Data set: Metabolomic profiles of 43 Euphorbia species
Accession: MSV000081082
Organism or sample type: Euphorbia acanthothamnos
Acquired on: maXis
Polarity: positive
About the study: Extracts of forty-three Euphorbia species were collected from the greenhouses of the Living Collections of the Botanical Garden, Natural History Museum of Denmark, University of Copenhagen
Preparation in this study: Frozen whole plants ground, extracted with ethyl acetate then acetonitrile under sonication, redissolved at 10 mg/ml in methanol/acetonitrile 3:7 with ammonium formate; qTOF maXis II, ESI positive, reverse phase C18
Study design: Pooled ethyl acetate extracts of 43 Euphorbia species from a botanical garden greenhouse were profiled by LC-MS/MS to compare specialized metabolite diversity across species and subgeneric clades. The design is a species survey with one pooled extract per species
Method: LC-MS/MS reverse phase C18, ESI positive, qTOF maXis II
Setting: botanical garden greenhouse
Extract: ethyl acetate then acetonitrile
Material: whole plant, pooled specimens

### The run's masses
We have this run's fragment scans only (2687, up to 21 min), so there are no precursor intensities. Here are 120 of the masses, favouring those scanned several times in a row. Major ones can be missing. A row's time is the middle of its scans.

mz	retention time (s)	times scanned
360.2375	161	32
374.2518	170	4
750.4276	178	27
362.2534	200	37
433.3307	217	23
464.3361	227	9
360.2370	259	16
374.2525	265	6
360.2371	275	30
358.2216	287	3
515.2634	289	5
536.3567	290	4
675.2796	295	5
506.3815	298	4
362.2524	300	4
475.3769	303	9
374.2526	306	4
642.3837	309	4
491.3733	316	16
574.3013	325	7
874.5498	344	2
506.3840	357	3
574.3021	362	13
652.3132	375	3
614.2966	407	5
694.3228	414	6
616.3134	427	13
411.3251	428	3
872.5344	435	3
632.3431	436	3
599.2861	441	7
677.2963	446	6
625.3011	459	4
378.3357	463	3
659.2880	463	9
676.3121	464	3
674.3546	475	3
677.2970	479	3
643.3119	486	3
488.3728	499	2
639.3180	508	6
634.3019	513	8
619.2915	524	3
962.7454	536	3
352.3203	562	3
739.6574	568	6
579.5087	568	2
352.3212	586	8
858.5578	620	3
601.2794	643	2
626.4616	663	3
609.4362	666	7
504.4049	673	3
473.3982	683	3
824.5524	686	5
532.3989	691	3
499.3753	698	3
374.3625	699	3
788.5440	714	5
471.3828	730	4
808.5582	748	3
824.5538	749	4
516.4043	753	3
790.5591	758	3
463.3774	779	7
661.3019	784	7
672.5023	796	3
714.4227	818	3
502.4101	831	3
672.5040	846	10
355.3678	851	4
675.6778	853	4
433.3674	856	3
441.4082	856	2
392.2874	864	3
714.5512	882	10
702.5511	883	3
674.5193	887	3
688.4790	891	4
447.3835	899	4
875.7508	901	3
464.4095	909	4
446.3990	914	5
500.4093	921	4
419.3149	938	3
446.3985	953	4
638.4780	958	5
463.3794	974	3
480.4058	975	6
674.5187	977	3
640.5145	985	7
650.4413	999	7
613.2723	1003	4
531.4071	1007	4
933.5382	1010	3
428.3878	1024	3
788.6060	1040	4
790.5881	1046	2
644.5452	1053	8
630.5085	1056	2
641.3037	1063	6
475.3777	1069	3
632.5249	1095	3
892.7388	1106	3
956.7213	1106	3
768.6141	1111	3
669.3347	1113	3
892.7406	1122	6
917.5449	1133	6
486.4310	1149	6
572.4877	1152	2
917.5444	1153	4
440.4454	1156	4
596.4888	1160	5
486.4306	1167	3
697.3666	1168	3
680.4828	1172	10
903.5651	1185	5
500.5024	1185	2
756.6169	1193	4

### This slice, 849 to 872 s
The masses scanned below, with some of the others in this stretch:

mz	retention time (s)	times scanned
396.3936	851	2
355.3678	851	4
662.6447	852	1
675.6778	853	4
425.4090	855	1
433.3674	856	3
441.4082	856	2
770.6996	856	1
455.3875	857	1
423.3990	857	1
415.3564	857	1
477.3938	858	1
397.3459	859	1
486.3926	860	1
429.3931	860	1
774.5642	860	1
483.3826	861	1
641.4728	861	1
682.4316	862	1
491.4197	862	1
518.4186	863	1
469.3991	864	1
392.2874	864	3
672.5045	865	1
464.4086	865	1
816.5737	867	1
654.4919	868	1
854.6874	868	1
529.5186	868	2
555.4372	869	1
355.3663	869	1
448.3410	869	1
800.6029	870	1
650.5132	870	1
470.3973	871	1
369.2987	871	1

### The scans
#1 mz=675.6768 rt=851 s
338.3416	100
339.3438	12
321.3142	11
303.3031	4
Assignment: Ion formula probably C44H87N2O2+. This ion alone may not settle the call.

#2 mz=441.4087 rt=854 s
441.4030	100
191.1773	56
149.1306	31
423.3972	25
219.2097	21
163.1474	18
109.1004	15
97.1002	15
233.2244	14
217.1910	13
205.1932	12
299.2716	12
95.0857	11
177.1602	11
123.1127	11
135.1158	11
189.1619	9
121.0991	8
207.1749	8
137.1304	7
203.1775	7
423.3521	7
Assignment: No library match. No confident formula. Losses from the precursor: H2O to 423.3972. Small ions: 163.1474 C12H19+, 135.1158 C10H15+, 109.1004 C8H13+, 97.1002 C7H13+.

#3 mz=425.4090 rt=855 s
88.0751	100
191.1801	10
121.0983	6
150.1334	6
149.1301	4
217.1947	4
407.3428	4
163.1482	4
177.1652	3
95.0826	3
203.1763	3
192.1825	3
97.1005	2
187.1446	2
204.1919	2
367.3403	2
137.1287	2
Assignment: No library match. Formula candidates: C26H53N2O2+, score 0.27. Small ions: 88.0751 C4H10NO+.

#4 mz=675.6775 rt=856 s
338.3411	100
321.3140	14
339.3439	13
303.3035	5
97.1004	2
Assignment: Composition C44H87N2O2+; not identified further. Likely class: Fatty Acyls.
Assigned peaks:
- m/z 303.3035 C22H39+
- m/z 321.3140 C22H41O+
- m/z 338.3411 C22H44NO+

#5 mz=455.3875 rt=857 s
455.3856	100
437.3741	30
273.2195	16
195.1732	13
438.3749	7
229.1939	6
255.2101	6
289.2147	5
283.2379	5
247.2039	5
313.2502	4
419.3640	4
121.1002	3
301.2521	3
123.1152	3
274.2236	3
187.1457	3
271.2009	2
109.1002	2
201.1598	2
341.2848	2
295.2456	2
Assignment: Composition C31H51O2+; not identified further.
Assigned peaks:
- m/z 109.1002 C8H13+
- m/z 123.1152 C9H15+
- m/z 195.1732 C13H23O+
- m/z 229.1939 C17H25+
- m/z 247.2039 C17H27O+
- m/z 255.2101 C19H27+
- m/z 273.2195 C19H29O+ loss of C12H22O
- m/z 289.2147 C19H29O2+ loss of C12H22
- m/z 313.2502 C22H33O+ loss of C9H18O
- m/z 419.3640 C31H47+ loss of 2 H2O
- m/z 437.3741 C31H49O+ loss of H2O
- m/z 455.3856 precursor

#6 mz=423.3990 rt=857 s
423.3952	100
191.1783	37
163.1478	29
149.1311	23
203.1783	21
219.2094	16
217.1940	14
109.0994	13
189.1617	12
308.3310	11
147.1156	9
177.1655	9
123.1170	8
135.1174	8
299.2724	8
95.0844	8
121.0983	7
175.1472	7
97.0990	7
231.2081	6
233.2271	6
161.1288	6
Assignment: Ion formula probably C31H51+.
Assigned peaks:
- m/z 95.0844 C7H11+
- m/z 123.1170 C9H15+
- m/z 147.1156 C11H15+
- m/z 149.1311 C11H17+
- m/z 163.1478 C12H19+
- m/z 175.1472 C13H19+
- m/z 189.1617 C14H21+
- m/z 191.1783 C14H23+
- m/z 203.1783 C15H23+
- m/z 217.1940 C16H25+
- m/z 219.2094 C16H27+
- m/z 299.2724 C22H35+ loss of C9H16
- m/z 423.3952 precursor

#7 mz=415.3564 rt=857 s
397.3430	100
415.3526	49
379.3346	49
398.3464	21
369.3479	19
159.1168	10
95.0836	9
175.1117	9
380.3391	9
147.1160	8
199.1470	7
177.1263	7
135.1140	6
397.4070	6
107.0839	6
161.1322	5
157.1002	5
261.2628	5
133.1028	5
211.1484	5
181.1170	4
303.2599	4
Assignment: Composition C28H47O2+; not identified further.
Assigned peaks:
- m/z 107.0839 C8H11+
- m/z 147.1160 C11H15+
- m/z 157.1002 C12H13+
- m/z 159.1168 C12H15+
- m/z 177.1263 C12H17O+
- m/z 199.1470 C15H19+
- m/z 369.3479 C27H45+ loss of CH2O2
- m/z 379.3346 C28H43+ loss of 2 H2O
- m/z 397.3430 C28H45O+ loss of H2O
- m/z 415.3526 precursor
Candidates for C28H46O2 [M+H]+, with the chance of each:
- C=C1C(=CC=C2CCCC3(C)C2CCC3C(C)CCC(C)C(C)C)CC(O)CC1O 13%
- C=C(CCC(C)C1CCC2C3C=CC4(O)CC(O)CCC4(C)C3CCC12C)C(C)C 8%
- 24-methylenecholest-4-ene-3beta,6beta-diol, C=C(CCC(C)C1CCC2C3CC(O)C4=CC(O)CCC4(C)C3CCC12C)C(C)C 8%
- none of these 71%

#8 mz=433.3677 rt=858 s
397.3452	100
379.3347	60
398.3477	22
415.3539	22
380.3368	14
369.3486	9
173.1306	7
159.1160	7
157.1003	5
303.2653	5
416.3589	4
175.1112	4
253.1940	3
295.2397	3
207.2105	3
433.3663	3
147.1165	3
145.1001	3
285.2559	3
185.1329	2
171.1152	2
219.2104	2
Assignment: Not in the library, but it fragments like cholestan-6-oxo-3,5-diol (LMST01010126) (CC(C)CCCC(C)C1CCC2C3CC(=O)C4(O)CC(O)CCC4(C)C3CCC12C) offset by +14.0157 = +CH2. 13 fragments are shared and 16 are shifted. Likely C28H48O3, observed as [M+H]+. The formula is firmer than the structure.
Assigned peaks:
- m/z 145.1001 C11H13+
- m/z 147.1165 C11H15+
- m/z 157.1003 C12H13+
- m/z 159.1160 C12H15+
- m/z 171.1152 C13H15+
- m/z 173.1306 C13H17+
- m/z 175.1112 C12H15O+
- m/z 369.3486 C27H45+ loss of CH2O2 + H2O
- m/z 379.3347 C28H43+ loss of 3 H2O
- m/z 397.3452 C28H45O+ loss of 2 H2O
- m/z 415.3539 C28H47O2+ loss of H2O
- m/z 433.3663 precursor

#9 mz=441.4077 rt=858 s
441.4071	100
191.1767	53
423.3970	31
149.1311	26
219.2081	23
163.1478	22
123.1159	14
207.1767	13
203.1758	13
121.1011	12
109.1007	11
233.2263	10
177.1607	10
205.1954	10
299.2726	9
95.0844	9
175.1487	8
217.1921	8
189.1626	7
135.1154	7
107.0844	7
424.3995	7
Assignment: Likely formula C31H52O ([M+H]+, ion C31H53O+).
Assigned peaks:
- m/z 95.0844 C7H11+
- m/z 107.0844 C8H11+
- m/z 109.1007 C8H13+
- m/z 123.1159 C9H15+
- m/z 135.1154 C10H15+
- m/z 149.1311 C11H17+
- m/z 163.1478 C12H19+
- m/z 189.1626 C14H21+
- m/z 299.2726 C22H35+ loss of C9H18O
- m/z 423.3970 C31H51+ loss of H2O
- m/z 441.4071 precursor

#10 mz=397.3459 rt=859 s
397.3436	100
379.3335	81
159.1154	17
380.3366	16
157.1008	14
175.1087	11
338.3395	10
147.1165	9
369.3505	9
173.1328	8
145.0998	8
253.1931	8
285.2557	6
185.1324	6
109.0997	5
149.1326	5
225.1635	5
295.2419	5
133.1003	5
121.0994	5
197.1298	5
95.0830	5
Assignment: Comes out with scan 8, and the two masses fit one molecule, C28H48O3, as [M+H]+ there and [M+H-2H2O]+ here. So this ion is probably C28H45O+.
Assigned peaks:
- m/z 109.0997 C8H13+
- m/z 133.1003 C10H13+
- m/z 145.0998 C11H13+
- m/z 147.1165 C11H15+
- m/z 157.1008 C12H13+
- m/z 159.1154 C12H15+
- m/z 253.1931 C19H25+ loss of C9H20O
- m/z 285.2557 C21H33+ loss of C7H12O
- m/z 369.3505 C27H45+ loss of CO
- m/z 379.3335 C28H43+ loss of H2O
- m/z 397.3436 precursor

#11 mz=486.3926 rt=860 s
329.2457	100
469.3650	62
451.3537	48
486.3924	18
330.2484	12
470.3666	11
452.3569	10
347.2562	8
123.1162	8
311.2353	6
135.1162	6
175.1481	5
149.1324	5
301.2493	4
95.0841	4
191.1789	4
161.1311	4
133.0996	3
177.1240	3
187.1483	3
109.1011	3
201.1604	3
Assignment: Likely formula C31H48O3 ([M+NH4]+, ion C31H52NO3+).
Assigned peaks:
- m/z 123.1162 C9H15+
- m/z 135.1162 C10H15+
- m/z 149.1324 C11H17+
- m/z 301.2493 C21H33O+ loss of C10H19NO2
- m/z 311.2353 C22H31O+ loss of C9H21NO2
- m/z 329.2457 C22H33O2+ loss of C9H19NO
- m/z 347.2562 C22H35O3+ loss of C9H17N
- m/z 451.3537 C31H47O2+ loss of H2O + NH3
- m/z 469.3650 C31H49O3+ loss of NH3
- m/z 486.3924 precursor

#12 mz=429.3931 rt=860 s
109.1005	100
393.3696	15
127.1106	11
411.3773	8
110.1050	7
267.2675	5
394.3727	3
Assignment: Likely formula C26H52O4 ([M+H]+, ion C26H53O4+).
Assigned peaks:
- m/z 109.1005 C8H13+
- m/z 127.1106 C8H15O+
- m/z 267.2675 C18H35O+ loss of C8H18O3
- m/z 393.3696 C26H49O2+ loss of 2 H2O

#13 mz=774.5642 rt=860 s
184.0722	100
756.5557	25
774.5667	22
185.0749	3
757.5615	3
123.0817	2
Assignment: Probably PC 34:2;O, C42H80NO9P, as [M+H]+.
Assigned peaks:
- m/z 184.0722 C5H15NO4P+
- m/z 774.5667 precursor

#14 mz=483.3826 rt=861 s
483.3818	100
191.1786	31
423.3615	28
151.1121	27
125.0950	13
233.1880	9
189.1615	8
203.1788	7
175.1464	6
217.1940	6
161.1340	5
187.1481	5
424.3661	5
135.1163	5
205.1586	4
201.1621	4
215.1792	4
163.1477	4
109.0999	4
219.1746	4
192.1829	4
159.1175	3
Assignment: Likely formula C32H50O3 ([M+H]+, ion C32H51O3+).

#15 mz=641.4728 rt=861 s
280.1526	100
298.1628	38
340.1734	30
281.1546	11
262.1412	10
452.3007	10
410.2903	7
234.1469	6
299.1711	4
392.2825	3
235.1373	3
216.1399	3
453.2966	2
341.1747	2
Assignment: Ion formula probably C35H65N2O8+.
Assigned peaks:
- m/z 234.1469 C14H20NO2+
- m/z 262.1412 C15H20NO3+
- m/z 280.1526 C15H22NO4+
- m/z 298.1628 C15H24NO5+
- m/z 340.1734 C17H26NO6+

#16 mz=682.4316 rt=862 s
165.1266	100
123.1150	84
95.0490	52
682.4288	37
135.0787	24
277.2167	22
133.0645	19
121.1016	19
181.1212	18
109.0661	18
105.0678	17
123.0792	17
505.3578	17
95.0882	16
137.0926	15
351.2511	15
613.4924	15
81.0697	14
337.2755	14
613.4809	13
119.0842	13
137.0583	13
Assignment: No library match. No confident formula. Small ions: 165.1266 C11H17O+, 119.0842 C9H11+, 95.0490 C6H7O+, 81.0697 C6H9+.

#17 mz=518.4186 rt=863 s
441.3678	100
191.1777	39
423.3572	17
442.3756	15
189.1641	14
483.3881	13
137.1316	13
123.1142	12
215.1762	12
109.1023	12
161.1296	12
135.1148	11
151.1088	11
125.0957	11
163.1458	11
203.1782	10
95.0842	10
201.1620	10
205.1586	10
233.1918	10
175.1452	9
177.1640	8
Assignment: Composition C32H56NO4+; not identified further. A better scan would help confirm this. Much of the strong signal is not assigned to this ion.

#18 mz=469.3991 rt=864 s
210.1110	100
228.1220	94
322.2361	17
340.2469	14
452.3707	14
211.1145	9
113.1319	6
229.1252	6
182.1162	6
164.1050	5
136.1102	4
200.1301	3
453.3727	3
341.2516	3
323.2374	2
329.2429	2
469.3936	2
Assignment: Likely formula C27H49NO4 ([M+NH4]+, ion C27H53N2O4+).
Assigned peaks:
- m/z 113.1319 C8H17+
- m/z 164.1050 C10H14NO+
- m/z 182.1162 C10H16NO2+
- m/z 210.1110 C11H16NO3+
- m/z 228.1220 C11H18NO4+
- m/z 340.2469 C19H34NO4+ loss of C8H19N
- m/z 452.3707 C27H50NO4+ loss of NH3
- m/z 469.3936 precursor

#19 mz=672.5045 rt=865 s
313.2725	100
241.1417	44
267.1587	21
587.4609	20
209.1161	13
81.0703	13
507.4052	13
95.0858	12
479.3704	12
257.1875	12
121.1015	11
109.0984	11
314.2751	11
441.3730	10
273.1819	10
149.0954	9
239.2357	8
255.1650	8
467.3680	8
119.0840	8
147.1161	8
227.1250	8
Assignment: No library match. No confident formula. Small ions: 149.0954 C10H13O+, 147.1161 C11H15+.

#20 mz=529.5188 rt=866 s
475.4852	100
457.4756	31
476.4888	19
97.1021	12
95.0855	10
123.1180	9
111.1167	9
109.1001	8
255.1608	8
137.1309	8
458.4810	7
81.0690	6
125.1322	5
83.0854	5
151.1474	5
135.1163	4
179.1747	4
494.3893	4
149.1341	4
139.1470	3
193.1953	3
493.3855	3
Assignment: Composition C33H69O4+; not identified further.
Assigned peaks:
- m/z 81.0690 C6H9+
- m/z 83.0854 C6H11+
- m/z 95.0855 C7H11+
- m/z 109.1001 C8H13+
- m/z 111.1167 C8H15+
- m/z 125.1322 C9H17+
- m/z 135.1163 C10H15+
- m/z 137.1309 C10H17+
- m/z 151.1474 C11H19+
- m/z 457.4756 C33H61+
- m/z 475.4852 C33H63O+ loss of 3 H2O

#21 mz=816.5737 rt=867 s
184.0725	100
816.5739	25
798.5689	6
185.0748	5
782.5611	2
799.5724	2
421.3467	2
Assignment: Ion formula probably C44H83NO10P+. This spectrum alone may not be enough to confirm it.
Assigned peaks:
- m/z 184.0725 C5H15NO4P+
- m/z 816.5739 precursor

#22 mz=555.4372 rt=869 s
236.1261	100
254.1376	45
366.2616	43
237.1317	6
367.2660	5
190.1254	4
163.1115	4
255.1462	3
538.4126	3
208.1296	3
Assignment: Ion formula probably C31H59N2O6+.
Assigned peaks:
- m/z 236.1261 C13H18NO3+
- m/z 254.1376 C13H20NO4+
- m/z 366.2616 C21H36NO4+ loss of C10H23NO2

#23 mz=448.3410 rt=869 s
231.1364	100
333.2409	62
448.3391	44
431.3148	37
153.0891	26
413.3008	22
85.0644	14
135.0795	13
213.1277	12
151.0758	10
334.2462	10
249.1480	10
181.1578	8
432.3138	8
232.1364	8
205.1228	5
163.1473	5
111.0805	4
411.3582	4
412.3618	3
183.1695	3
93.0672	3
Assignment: Likely formula C27H42O4 ([M+NH4]+, ion C27H46NO4+).
Assigned peaks:
- m/z 85.0644 C5H9O+
- m/z 111.0805 C7H11O+
- m/z 135.0795 C9H11O+
- m/z 153.0891 C9H13O2+
- m/z 163.1473 C12H19+
- m/z 181.1578 C12H21O+
- m/z 231.1364 C15H19O2+
- m/z 249.1480 C15H21O3+ loss of C12H25NO
- m/z 333.2409 C21H33O3+ loss of C6H13NO
- m/z 413.3008 C27H41O3+ loss of H2O + NH3
- m/z 448.3391 precursor

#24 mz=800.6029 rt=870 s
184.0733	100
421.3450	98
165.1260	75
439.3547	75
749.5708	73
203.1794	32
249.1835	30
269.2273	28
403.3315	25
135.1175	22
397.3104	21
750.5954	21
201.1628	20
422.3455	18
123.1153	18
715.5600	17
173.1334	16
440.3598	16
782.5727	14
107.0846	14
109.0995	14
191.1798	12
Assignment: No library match. No confident formula. Small ions: 123.1153 C9H15+, 107.0846 C8H11+.

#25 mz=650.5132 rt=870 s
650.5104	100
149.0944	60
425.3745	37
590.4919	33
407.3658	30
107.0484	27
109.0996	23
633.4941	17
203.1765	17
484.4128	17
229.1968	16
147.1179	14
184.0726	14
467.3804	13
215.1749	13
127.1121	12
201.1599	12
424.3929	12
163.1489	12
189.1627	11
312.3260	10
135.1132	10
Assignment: Ion formula probably C42H68NO4+.
Assigned peaks:
- m/z 107.0484 C7H7O+
- m/z 109.0996 C8H13+
- m/z 149.0944 C10H13O+
- m/z 189.1627 C14H21+
- m/z 407.3658 C30H47+
- m/z 424.3929 C30H50N+
- m/z 425.3745 C30H49O+
- m/z 484.4128 C32H54NO2+ loss of C10H14O2
- m/z 590.4919 C40H64NO2+ loss of C2H4O2
- m/z 650.5104 precursor

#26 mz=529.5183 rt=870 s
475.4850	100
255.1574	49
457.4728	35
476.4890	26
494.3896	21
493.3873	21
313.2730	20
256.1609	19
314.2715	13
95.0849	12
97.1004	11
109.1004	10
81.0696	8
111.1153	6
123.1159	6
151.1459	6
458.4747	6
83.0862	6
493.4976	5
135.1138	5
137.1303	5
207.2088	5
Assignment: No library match. Formula candidates: C33H69O4+, score 0.81. Top candidate: [M+H]+ of C33H68O4. Assuming C33H69O4+: assigned ions: 475.4850 C33H63O+, 457.4728 C33H61+, 207.2088 C15H27+, 123.1159 C9H15+, 111.1153 C8H15+, 109.1004 C8H13+, 97.1004 C7H13+, 95.0849 C7H11+, 81.0696 C6H9+. Losses from the precursor: 3 H2O to 475.4850.

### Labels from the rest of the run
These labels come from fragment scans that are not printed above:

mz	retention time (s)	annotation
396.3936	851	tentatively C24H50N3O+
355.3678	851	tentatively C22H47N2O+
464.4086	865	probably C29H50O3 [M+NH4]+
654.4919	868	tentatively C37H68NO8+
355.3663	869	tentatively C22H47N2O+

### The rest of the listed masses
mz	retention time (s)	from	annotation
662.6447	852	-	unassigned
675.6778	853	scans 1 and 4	tentatively C44H87N2O2+
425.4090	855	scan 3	unassigned
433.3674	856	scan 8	probably C28H48O3 [M+H]+
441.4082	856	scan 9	probably C31H52O [M+H]+
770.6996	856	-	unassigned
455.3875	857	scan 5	C31H51O2+
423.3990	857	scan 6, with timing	probably [M+H-H2O]+ of the molecule that gives 441.4082 (C31H52O)
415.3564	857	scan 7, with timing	probably [M+H-H2O]+ of the molecule that gives 433.3674 (C28H48O3)
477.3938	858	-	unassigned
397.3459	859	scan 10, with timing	probably [M+H-2H2O]+ of the molecule that gives 433.3674 (C28H48O3)
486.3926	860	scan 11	probably C31H48O3 [M+NH4]+
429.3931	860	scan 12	probably C26H52O4 [M+H]+
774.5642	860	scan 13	likely PC 34:2;O, C42H80NO9P [M+H]+
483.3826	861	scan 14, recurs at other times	probably C32H50O3 [M+H]+ (perhaps background, or a peak's tail)
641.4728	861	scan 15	tentatively C35H65N2O8+
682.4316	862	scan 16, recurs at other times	unassigned (perhaps background, or a peak's tail)
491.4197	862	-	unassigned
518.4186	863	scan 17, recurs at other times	probably C32H56NO4+ (the spectrum may be mixed) (perhaps background, or a peak's tail)
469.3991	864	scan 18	probably C27H49NO4 [M+NH4]+
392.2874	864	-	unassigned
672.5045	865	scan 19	unassigned
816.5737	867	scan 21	tentatively C44H83NO10P+
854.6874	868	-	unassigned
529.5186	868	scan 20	C33H69O4+
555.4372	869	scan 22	tentatively C31H59N2O6+
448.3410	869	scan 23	probably C27H42O4 [M+NH4]+
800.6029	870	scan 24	unassigned
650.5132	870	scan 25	tentatively C42H68NO4+
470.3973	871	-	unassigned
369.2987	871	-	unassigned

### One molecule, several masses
- At 856 s, 3 masses probably come from one molecule, C28H48O3: 433.3674 [M+H]+, 415.3564 [M+H-H2O]+ and 397.3459 [M+H-2H2O]+.
- At 856 s, 2 masses probably come from one molecule, C31H52O: 441.4082 [M+H]+ and 423.3990 [M+H-H2O]+.